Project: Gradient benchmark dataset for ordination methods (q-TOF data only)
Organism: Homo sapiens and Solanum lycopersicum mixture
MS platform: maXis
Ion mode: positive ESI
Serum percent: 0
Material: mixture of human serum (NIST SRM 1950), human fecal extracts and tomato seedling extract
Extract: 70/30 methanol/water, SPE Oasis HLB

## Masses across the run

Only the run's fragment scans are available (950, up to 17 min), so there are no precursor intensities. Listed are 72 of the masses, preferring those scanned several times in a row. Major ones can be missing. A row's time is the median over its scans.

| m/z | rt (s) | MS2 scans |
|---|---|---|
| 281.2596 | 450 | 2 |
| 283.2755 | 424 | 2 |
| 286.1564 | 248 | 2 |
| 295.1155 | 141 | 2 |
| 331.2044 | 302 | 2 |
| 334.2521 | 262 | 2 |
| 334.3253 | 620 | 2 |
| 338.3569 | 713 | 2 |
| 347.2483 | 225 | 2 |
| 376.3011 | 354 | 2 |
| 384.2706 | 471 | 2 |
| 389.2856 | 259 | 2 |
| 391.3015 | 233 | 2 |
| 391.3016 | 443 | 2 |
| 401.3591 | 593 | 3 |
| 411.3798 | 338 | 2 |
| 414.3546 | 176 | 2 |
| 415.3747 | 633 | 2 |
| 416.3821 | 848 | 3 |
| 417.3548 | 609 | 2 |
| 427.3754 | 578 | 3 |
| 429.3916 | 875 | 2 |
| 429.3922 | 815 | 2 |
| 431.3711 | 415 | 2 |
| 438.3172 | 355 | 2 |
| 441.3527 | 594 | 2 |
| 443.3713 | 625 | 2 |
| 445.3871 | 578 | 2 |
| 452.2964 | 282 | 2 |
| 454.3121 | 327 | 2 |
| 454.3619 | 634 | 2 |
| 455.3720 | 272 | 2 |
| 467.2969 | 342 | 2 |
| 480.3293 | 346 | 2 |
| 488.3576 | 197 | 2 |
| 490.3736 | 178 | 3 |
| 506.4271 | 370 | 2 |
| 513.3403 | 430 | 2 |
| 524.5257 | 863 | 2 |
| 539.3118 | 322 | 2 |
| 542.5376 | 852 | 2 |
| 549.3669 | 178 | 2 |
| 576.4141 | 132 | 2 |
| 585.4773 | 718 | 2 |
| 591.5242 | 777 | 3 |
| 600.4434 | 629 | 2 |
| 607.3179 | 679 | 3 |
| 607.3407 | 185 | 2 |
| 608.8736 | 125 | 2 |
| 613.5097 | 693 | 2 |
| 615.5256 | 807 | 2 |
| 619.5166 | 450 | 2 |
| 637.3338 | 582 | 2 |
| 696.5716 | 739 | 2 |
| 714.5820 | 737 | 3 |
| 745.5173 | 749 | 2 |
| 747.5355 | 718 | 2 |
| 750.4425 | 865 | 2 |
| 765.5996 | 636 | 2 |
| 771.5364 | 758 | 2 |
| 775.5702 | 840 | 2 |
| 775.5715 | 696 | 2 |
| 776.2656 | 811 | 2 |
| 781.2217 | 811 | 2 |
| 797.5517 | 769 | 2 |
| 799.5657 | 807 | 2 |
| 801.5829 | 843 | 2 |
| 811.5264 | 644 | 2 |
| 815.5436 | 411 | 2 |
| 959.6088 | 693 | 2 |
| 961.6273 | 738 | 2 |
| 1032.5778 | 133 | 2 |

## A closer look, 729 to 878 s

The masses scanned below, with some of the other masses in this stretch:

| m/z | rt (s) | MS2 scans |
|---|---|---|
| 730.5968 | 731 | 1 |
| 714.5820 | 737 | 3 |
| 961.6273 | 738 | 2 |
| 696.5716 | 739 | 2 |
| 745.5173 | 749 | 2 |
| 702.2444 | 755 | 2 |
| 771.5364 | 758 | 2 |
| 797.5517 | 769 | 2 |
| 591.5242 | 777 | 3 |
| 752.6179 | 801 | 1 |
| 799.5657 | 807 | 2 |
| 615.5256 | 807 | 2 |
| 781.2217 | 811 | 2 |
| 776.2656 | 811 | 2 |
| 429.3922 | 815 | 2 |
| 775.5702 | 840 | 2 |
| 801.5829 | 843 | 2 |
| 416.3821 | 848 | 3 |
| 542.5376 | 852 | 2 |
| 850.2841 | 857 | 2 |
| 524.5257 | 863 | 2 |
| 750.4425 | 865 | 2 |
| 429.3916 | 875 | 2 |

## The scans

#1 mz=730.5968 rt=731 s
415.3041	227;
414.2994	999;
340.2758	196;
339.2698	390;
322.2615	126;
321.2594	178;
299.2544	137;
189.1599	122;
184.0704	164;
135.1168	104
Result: Ion formula probably C45H80NO6+.
Peak assignments:
- 135.1168: C10H15+
- 299.2544: C18H35O3+
- 321.2594: C24H33+
- 322.2615: C16H36NO5+
- 339.2698: C24H35O+
- 414.2994: C26H40NO3+
Ranked candidates for C45H79NO6 [M+H]+:
- CCCCCCCCCCCCCCCCCCC(=O)OC1CCC2(C)C(CCC3C2CC(O)C2(C)C(C(C)CCC(=O)NCC(=O)O)CCC32)C1: 0.24
- something else: 0.76

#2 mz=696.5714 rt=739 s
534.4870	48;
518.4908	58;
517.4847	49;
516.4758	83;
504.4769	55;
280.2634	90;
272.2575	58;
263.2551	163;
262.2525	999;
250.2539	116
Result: Ion formula probably C41H78NO7+. A better scan would help confirm this.
Peak assignments:
- 250.2539: C17H32N+
- 262.2525: C18H32N+
- 272.2575: C16H34NO2+
- 280.2634: C18H34NO+
- 504.4769: C33H62NO2+ (C8H16O5 lost)
- 516.4758: C34H62NO2+ (C7H16O5 lost)
- 517.4847: C31H65O5+ (C10H13NO2 lost)
- 518.4908: C34H64NO2+ (C7H14O5 lost)
- 534.4870: C34H64NO3+ (C7H14O4 lost)

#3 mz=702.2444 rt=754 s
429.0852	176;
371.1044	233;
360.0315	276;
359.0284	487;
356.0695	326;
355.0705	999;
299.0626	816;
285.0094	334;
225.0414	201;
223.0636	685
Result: Reads as siloxane background ion.

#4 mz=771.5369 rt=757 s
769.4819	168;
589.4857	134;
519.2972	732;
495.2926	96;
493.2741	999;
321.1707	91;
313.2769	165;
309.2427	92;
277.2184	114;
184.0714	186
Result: Ion formula probably C44H77NaO7P+. Another ion of the same compound would help confirm this.
Peak assignments:
- 277.2184: C18H29O2+
- 313.2769: C19H37O3+

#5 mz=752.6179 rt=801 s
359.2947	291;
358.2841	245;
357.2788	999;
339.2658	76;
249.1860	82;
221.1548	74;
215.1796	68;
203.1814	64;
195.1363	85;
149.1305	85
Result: Ion formula probably C48H82NO5+.
Peak assignments:
- 149.1305: C11H17+
- 195.1363: C12H19O2+
- 203.1814: C15H23+
- 215.1796: C16H23+
- 221.1548: C14H21O2+
- 249.1860: C16H25O2+
- 339.2658: C24H35O+
- 357.2788: C24H37O2+
- 359.2947: C24H39O2+
Ranked candidates for C48H78O5 [M+NH4]+:
- CC(CCC(=O)OC1CCC2(C)C(CCC3C2CC(O)C2(C)C(C(C)CCC(=O)O)CCC32)C1)C1CCC2C3CCC4CCCCC4(C)C3CCC12C: 0.13
- CC(CCC(=O)OC1CCC2(C)C(C1)CC(O)C1C2CCC2(C)C(C(C)CCC(=O)O)CCC12)C1CCC2C3CCC4CCCCC4(C)C3CCC12C: 0.08
- CC(CCC(=O)OC1CCC2(C)C(CCC3C2CCC2(C)C(C(C)CCC(=O)O)CCC32)C1)C1CCC2C3CCC4CC(O)CCC4(C)C3CCC12C: 0.05
- something else: 0.74

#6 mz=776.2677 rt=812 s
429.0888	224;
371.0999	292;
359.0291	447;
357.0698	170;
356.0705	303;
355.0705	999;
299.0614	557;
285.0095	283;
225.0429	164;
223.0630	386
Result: Reads as siloxane background ion. A better scan would help confirm this.

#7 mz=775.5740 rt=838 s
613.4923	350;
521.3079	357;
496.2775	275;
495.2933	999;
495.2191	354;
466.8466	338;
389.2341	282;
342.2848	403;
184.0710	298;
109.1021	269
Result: Ion formula probably C45H80N2O6P+.
Peak assignments:
- 109.1021: C8H13+
- 184.0710: C5H15NO4P+
- 495.2933: C26H44N2O5P+
- 496.2775: C26H43NO6P+

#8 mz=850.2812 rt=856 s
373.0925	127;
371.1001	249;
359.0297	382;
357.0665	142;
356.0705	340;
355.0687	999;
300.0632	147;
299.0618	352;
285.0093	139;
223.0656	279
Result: Reads as siloxane background ion.

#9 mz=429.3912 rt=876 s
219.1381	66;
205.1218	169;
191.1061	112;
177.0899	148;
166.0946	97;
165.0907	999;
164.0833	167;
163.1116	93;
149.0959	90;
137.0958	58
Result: Ion formula probably C26H53O4+. The call may need more than this one scan.

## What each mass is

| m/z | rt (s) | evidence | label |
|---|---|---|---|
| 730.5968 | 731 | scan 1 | tentatively C45H80NO6+ |
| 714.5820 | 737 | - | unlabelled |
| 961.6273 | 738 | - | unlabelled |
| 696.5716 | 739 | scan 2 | tentatively C41H78NO7+ |
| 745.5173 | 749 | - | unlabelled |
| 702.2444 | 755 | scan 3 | probably a siloxane background ion |
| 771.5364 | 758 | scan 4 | tentatively C44H77NaO7P+ |
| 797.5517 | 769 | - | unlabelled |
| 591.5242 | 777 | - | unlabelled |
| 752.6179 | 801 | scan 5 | tentatively C48H82NO5+ |
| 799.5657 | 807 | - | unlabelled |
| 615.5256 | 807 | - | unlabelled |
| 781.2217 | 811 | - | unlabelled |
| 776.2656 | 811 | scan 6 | probably a siloxane background ion |
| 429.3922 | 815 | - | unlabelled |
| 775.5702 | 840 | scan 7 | tentatively C45H80N2O6P+ |
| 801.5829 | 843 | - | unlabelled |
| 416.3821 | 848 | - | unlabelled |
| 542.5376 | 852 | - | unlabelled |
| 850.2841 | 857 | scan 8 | probably a siloxane background ion |
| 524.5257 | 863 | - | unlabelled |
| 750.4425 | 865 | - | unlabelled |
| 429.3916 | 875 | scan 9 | tentatively C26H53O4+ |